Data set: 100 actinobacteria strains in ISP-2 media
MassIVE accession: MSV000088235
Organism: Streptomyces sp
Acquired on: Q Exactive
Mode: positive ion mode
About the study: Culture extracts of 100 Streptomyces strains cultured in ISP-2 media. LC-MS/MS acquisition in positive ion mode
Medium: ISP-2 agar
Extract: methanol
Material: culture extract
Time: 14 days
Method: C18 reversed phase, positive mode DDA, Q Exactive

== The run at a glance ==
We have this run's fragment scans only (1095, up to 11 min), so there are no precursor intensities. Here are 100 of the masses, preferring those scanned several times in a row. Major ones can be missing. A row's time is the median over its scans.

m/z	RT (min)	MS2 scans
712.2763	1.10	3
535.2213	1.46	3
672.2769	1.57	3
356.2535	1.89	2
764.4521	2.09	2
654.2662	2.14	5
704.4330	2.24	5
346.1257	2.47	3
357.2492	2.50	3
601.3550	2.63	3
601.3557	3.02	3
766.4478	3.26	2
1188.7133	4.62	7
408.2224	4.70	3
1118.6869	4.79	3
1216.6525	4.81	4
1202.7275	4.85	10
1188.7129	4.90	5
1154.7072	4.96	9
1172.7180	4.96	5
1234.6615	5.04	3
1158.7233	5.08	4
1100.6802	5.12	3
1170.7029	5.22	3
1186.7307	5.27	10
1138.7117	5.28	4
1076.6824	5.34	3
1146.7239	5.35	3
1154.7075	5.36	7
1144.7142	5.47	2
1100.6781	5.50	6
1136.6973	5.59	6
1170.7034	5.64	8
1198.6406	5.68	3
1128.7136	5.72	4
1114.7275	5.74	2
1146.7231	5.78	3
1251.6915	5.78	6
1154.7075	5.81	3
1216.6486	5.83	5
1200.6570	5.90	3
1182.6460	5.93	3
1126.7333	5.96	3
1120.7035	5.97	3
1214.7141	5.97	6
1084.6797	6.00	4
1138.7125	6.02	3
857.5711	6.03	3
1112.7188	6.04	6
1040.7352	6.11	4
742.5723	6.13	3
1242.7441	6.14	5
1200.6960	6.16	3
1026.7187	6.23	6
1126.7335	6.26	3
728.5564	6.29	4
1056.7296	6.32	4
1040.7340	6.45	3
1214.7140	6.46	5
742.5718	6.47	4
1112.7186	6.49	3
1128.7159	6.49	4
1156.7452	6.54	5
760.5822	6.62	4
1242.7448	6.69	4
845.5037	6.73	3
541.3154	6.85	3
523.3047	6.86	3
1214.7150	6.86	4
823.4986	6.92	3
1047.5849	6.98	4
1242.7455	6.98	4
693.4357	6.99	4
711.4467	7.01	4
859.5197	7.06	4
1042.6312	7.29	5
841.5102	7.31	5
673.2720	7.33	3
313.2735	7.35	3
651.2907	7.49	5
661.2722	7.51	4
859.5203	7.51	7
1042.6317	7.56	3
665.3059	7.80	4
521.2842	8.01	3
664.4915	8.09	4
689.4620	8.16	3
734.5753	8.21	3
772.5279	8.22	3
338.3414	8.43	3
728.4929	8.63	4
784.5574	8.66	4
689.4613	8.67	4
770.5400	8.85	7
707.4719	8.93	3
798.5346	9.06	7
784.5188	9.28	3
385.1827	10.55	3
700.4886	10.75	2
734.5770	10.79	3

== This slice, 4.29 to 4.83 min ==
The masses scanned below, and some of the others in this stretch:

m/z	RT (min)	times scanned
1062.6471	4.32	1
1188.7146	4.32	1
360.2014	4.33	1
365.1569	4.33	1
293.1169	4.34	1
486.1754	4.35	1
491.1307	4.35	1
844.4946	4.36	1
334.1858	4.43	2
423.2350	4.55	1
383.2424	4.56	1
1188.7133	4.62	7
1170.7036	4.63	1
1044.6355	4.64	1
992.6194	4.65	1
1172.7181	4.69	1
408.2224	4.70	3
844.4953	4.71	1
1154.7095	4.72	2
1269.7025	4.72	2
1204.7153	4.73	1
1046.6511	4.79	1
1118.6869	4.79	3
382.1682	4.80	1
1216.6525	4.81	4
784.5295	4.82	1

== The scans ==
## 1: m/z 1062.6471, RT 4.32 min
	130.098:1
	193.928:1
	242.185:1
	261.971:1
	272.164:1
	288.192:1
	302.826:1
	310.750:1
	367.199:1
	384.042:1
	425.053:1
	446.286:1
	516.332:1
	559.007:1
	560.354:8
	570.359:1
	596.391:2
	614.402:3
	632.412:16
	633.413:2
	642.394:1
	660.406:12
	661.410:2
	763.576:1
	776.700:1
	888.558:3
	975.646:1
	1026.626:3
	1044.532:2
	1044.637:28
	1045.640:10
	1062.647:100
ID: Precursor loses H2O to 1044.637, 2 H2O to 1026.626.

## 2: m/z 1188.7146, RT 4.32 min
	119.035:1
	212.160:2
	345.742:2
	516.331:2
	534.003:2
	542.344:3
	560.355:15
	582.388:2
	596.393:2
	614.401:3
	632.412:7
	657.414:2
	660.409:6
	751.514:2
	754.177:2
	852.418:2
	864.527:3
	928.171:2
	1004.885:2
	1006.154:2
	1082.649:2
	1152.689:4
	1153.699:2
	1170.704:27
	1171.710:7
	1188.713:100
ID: Precursor loses H2O to 1170.704. Low-mass fragments fit 119.035 C5H3N4+.

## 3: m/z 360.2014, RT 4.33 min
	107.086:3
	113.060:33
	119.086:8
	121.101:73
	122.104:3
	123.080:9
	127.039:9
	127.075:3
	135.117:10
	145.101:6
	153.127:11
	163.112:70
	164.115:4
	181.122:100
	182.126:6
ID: The ion is C17H30NO7+. Estimated probability 0.99.
Assigned peaks:
113.060 C6H9O2+
119.086 C9H11+
121.101 C9H13+
123.080 C8H11O+
127.039 C6H7O3+
135.117 C10H15+
145.101 C11H13+
153.127 C10H17O+
163.112 C11H15O+
181.122 C11H17O2+

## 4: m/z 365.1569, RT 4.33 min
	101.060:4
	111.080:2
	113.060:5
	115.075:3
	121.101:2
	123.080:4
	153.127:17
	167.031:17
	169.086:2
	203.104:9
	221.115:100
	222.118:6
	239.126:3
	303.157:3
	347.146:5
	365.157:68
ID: C17H26NaO7+; most likely C17H26O7 as [M+Na]+. No structure assigned. Estimated probability 0.98.
Assigned peaks:
101.060 C5H9O2+
113.060 C6H9O2+
123.080 C8H11O+
153.127 C10H17O+
167.031 C6H8NaO4+
203.104 C11H16NaO2+
221.115 C11H18NaO3+
347.146 C17H24NaO6+ (H2O lost)
365.157 C17H26NaO7+ precursor

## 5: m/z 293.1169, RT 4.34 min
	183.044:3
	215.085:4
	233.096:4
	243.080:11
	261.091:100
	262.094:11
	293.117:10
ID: The ion is C19H17O3+. Estimated probability 1.00. Class: Benzene and substituted derivatives.
Assigned peaks:
215.085 C17H11+ (C2H6O3 lost)
243.080 C18H11O+
261.091 C18H13O2+ (CH4O lost)
293.117 C19H17O3+ precursor

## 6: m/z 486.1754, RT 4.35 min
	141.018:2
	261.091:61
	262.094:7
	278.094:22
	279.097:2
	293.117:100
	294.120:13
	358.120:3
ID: Tentative: Echoside B (C25H24O9, [M+NH4]+), COc1c(-c2ccccc2)cc(OC2OC(C(=O)O)C(O)C(O)C2O)c(-c2ccccc2)c1O, or a close isomer. Compound class: Benzenoids / Benzene and substituted derivatives.
Assigned peaks:
261.091 C18H13O2+
278.094 C18H14O3+•
293.117 C19H17O3+

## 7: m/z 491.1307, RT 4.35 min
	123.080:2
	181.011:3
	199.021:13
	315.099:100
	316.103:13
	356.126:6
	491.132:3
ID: Elutes with scan 6, and the two masses fit one molecule, C25H24O9, as [M+NH4]+ there and [M+Na]+ here. Likely Echoside B, COc1c(-c2ccccc2)cc(OC2OC(C(=O)O)C(O)C(O)C2O)c(-c2ccccc2)c1O or a close isomer (C25H24O9, [M+Na]+). Estimated probability 0.78.
Assigned peaks:
199.021 C6H8NaO6+
315.099 C19H16NaO3+
491.132 C25H24NaO9+ precursor
Ranked candidates for C25H24O9 [M+Na]+:
Echoside B, COc1c(-c2ccccc2)cc(OC2OC(C(=O)O)C(O)C(O)C2O)c(-c2ccccc2)c1O: 0.15
not listed: 0.85

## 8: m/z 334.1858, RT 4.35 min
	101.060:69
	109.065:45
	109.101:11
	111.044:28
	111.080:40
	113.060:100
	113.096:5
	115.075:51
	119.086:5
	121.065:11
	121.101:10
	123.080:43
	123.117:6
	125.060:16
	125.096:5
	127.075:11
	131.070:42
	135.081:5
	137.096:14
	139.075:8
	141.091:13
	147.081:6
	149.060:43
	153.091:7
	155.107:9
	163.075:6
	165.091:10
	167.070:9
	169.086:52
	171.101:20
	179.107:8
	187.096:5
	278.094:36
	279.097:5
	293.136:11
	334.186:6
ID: C15H28NO7+; most likely C15H24O7 as [M+NH4]+. No structure assigned. Estimated probability 0.87.
Assigned peaks:
101.060 C5H9O2+
109.065 C7H9O+
109.101 C8H13+
111.044 C6H7O2+
111.080 C7H11O+
113.060 C6H9O2+
113.096 C7H13O+
115.075 C6H11O2+
119.086 C9H11+
121.065 C8H9O+
121.101 C9H13+
123.080 C8H11O+
123.117 C9H15+
125.060 C7H9O2+
125.096 C8H13O+
127.075 C7H11O2+
131.070 C6H11O3+
135.081 C9H11O+
137.096 C9H13O+
139.075 C8H11O2+
141.091 C8H13O2+
147.081 C10H11O+
149.060 C9H9O2+
153.091 C9H13O2+
155.107 C9H15O2+
163.075 C10H11O2+
165.091 C10H13O2+
167.070 C9H11O3+
169.086 C9H13O3+
171.101 C9H15O3+
179.107 C11H15O2+
187.096 C9H15O4+
334.186 C15H28NO7+ precursor

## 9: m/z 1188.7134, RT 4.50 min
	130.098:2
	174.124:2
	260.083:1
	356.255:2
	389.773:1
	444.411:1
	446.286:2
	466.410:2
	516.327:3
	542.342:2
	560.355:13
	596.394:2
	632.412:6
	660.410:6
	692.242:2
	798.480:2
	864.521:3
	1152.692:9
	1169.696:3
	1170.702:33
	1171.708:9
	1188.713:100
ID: Precursor loses H2O to 1170.702, 2 H2O to 1152.692.

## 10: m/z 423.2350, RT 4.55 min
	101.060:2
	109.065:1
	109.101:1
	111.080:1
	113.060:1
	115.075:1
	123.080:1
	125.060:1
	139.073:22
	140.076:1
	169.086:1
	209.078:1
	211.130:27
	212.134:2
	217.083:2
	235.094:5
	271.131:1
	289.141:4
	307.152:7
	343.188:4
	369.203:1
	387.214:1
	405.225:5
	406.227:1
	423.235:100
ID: C21H36NaO7+; most likely C21H36O7 as [M+Na]+. No structure assigned. Estimated probability 0.98.
Assigned peaks:
101.060 C5H9O2+
123.080 C8H11O+
139.073 C6H12NaO2+
211.130 C10H20NaO3+
217.083 C11H14NaO3+
235.094 C11H16NaO4+
289.141 C15H22NaO4+
307.152 C15H24NaO5+
405.225 C21H34NaO6+ (H2O lost)
423.235 C21H36NaO7+ precursor

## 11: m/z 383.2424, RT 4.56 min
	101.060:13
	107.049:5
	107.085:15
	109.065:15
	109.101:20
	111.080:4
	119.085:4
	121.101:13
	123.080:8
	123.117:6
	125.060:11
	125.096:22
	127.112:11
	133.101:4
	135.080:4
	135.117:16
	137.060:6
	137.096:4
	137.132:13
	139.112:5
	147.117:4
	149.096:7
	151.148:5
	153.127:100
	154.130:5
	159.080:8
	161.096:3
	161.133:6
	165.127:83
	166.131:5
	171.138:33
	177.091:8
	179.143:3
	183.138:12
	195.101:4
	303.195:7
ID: Tentatively Pteridic Acid F, CCC1C(O)CC2(OC1C)OC(C(C)C=CC=CC(=O)O)C(C)C(O)C2C or a related isomer (C21H34O6, [M+H]+). Estimated probability 0.51. Class: Fatty Acyls.
Assigned peaks:
101.060 C5H9O2+
107.049 C7H7O+
107.085 C8H11+
109.065 C7H9O+
109.101 C8H13+
119.085 C9H11+
121.101 C9H13+
123.080 C8H11O+
123.117 C9H15+
125.060 C7H9O2+
125.096 C8H13O+
127.112 C8H15O+
135.080 C9H11O+
135.117 C10H15+
137.060 C8H9O2+
137.132 C10H17+
139.112 C9H15O+
149.096 C10H13O+
151.148 C11H19+
153.127 C10H17O+
159.080 C11H11O+
161.133 C12H17+
165.127 C11H17O+
171.138 C10H19O2+
177.091 C11H13O2+
183.138 C11H19O2+
195.101 C11H15O3+
303.195 C19H27O3+
Ranked candidates for C21H34O6 [M+H]+:
Pteridic Acid F, CCC1C(O)CC2(OC1C)OC(C(C)C=CC=CC(=O)O)C(C)C(O)C2C: 0.10
not listed: 0.90

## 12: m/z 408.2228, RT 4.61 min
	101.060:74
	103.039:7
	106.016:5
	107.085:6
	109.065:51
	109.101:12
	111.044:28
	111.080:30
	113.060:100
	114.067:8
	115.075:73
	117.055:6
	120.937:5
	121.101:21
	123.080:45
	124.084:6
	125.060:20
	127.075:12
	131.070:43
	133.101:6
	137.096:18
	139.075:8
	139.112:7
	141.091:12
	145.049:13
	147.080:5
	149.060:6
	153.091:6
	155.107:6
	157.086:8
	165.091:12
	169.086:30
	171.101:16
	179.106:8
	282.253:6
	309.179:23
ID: Ion formula probably C18H34NO9+. Estimated probability 0.76.
Assigned peaks:
101.060 C5H9O2+
103.039 C4H7O3+
107.085 C8H11+
109.065 C7H9O+
109.101 C8H13+
111.044 C6H7O2+
111.080 C7H11O+
113.060 C6H9O2+
115.075 C6H11O2+
117.055 C5H9O3+
121.101 C9H13+
123.080 C8H11O+
125.060 C7H9O2+
127.075 C7H11O2+
131.070 C6H11O3+
133.101 C10H13+
137.096 C9H13O+
139.075 C8H11O2+
139.112 C9H15O+
141.091 C8H13O2+
145.049 C6H9O4+
147.080 C10H11O+
149.060 C9H9O2+
153.091 C9H13O2+
155.107 C9H15O2+
157.086 C8H13O3+
165.091 C10H13O2+
169.086 C9H13O3+
171.101 C9H15O3+
179.106 C11H15O2+

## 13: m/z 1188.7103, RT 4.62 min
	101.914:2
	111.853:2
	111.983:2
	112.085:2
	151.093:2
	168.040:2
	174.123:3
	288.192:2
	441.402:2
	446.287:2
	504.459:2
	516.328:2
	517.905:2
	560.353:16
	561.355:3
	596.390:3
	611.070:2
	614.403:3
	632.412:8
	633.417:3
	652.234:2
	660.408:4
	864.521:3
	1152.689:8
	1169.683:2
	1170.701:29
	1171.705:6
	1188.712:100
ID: Precursor loses H2O to 1170.701, 2 H2O to 1152.689. Low-mass fragments fit 174.123 C7H16N3O2+, 168.040 C6H6N3O3+.

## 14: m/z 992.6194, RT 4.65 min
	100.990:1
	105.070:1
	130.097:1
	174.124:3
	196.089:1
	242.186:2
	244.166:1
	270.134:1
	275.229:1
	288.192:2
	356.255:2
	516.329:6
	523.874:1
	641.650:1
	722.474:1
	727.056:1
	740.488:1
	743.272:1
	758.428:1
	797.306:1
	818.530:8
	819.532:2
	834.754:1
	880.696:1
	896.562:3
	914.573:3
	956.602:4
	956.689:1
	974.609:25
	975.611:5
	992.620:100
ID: Ion formula probably C56H86N3O12+. Estimated probability 0.51.
Assigned peaks:
130.097 C5H12N3O+
174.124 C7H16N3O2+
242.186 C12H24N3O2+
244.166 C11H22N3O3+
288.192 C13H26N3O4+
356.255 C18H34N3O4+
818.530 C48H72N3O8+
896.562 C50H78N3O11+ (C6H8O lost)
914.573 C50H80N3O12+ (C6H6 lost)
956.602 C56H82N3O10+ (2 H2O lost)
974.609 C56H84N3O11+ (H2O lost)
992.620 C56H86N3O12+ precursor

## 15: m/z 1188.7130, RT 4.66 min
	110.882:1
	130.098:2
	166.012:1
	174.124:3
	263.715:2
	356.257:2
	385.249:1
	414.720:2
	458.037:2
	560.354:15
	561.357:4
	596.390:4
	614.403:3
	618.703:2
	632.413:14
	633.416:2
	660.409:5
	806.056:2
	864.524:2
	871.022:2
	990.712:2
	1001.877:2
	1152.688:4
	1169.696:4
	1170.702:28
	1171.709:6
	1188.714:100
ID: Precursor loses H2O to 1170.702, 2 H2O to 1152.688. Low-mass fragments fit 130.098 C5H12N3O+.

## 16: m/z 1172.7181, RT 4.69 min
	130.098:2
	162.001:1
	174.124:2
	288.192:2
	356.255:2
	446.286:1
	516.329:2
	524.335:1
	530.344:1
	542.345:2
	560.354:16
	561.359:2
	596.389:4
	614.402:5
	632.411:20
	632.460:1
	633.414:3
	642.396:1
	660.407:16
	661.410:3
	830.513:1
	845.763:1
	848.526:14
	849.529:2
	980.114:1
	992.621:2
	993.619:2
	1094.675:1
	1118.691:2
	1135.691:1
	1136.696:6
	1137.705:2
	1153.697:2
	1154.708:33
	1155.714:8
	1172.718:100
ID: Precursor loses H2O to 1154.708, 2 H2O to 1136.696.

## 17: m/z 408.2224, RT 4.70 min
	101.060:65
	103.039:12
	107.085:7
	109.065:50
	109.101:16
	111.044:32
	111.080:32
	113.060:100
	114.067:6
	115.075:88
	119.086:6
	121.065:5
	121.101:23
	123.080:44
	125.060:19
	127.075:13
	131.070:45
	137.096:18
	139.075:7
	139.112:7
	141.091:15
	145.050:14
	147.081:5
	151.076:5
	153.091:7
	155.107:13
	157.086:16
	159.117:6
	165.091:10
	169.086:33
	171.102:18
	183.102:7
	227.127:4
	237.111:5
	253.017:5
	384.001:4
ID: C18H34NO9+; most likely C18H30O9 as [M+NH4]+. No structure assigned. Estimated probability 0.76.
Assigned peaks:
101.060 C5H9O2+
103.039 C4H7O3+
107.085 C8H11+
109.065 C7H9O+
109.101 C8H13+
111.044 C6H7O2+
111.080 C7H11O+
113.060 C6H9O2+
115.075 C6H11O2+
119.086 C9H11+
121.065 C8H9O+
121.101 C9H13+
123.080 C8H11O+
125.060 C7H9O2+
127.075 C7H11O2+
131.070 C6H11O3+
137.096 C9H13O+
139.075 C8H11O2+
139.112 C9H15O+
141.091 C8H13O2+
145.050 C6H9O4+
147.081 C10H11O+
151.076 C9H11O2+
153.091 C9H13O2+
155.107 C9H15O2+
157.086 C8H13O3+
159.117 C12H15+
165.091 C10H13O2+
169.086 C9H13O3+
171.102 C9H15O3+
183.102 C10H15O3+
227.127 C12H19O4+

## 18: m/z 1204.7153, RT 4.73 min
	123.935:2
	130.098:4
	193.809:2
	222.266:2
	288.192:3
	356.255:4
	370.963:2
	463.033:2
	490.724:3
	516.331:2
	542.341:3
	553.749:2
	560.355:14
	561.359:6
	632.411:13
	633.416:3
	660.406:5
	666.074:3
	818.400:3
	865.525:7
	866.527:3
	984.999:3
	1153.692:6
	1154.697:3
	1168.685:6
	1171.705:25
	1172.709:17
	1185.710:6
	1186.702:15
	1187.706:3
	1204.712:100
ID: Precursor loses H2O to 1186.702. Low-mass fragments fit 130.098 C5H12N3O+.

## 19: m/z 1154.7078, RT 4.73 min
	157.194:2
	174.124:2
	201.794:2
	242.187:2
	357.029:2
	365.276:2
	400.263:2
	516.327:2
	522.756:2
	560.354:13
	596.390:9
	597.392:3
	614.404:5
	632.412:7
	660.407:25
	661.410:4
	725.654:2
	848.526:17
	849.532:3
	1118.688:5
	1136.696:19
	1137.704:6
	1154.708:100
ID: Precursor loses H2O to 1136.696, 2 H2O to 1118.688.

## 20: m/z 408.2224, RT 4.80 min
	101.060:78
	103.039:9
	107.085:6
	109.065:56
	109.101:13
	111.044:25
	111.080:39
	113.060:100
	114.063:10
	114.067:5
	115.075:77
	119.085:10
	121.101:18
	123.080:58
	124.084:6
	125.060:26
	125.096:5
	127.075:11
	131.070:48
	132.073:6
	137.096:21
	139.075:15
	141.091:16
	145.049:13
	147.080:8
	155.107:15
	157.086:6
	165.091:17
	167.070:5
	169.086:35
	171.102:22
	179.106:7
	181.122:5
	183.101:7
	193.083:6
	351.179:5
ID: C18H34NO9+; most likely C18H30O9 as [M+NH4]+. No structure assigned. Estimated probability 0.76.
Assigned peaks:
101.060 C5H9O2+
103.039 C4H7O3+
107.085 C8H11+
109.065 C7H9O+
109.101 C8H13+
111.044 C6H7O2+
111.080 C7H11O+
113.060 C6H9O2+
115.075 C6H11O2+
119.085 C9H11+
121.101 C9H13+
123.080 C8H11O+
125.060 C7H9O2+
125.096 C8H13O+
127.075 C7H11O2+
131.070 C6H11O3+
137.096 C9H13O+
139.075 C8H11O2+
141.091 C8H13O2+
145.049 C6H9O4+
147.080 C10H11O+
155.107 C9H15O2+
157.086 C8H13O3+
165.091 C10H13O2+
167.070 C9H11O3+
169.086 C9H13O3+
171.102 C9H15O3+
179.106 C11H15O2+
181.122 C11H17O2+
183.101 C10H15O3+

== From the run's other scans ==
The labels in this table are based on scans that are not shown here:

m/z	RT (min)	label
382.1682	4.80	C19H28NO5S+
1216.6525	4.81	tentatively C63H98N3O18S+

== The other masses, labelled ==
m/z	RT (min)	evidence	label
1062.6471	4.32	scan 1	unassigned
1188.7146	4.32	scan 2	unassigned
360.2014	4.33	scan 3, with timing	probably [M+NH4]+ of the molecule that gives 365.1569 (C17H26O7)
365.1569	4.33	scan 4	probably C17H26O7 [M+Na]+
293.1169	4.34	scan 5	C19H17O3+
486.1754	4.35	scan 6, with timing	probably [M+NH4]+ of the molecule that gives 491.1307 (likely Echoside B or an isomer)
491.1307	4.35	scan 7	likely Echoside B or an isomer, C25H24O9 [M+Na]+
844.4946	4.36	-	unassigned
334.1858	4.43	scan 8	probably C15H24O7 [M+NH4]+
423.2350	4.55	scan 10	probably C21H36O7 [M+Na]+
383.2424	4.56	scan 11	tentatively Pteridic Acid F or an isomer, C21H34O6 [M+H]+
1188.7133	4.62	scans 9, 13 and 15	unassigned
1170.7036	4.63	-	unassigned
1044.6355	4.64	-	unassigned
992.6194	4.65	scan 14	tentatively C56H86N3O12+
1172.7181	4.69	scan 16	unassigned
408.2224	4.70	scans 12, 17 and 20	probably C18H30O9 [M+NH4]+
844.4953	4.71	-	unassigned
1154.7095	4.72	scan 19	unassigned
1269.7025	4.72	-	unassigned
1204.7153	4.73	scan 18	unassigned
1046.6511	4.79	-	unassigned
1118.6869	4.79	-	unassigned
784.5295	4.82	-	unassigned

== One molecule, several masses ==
- At 4.33 min, 2 masses probably come from one molecule, C17H26O7: 365.1569 [M+Na]+ and 360.2014 [M+NH4]+.
- At 4.35 min, 2 masses probably come from one molecule, likely Echoside B or an isomer (C25H24O9): 491.1307 [M+Na]+ and 486.1754 [M+NH4]+.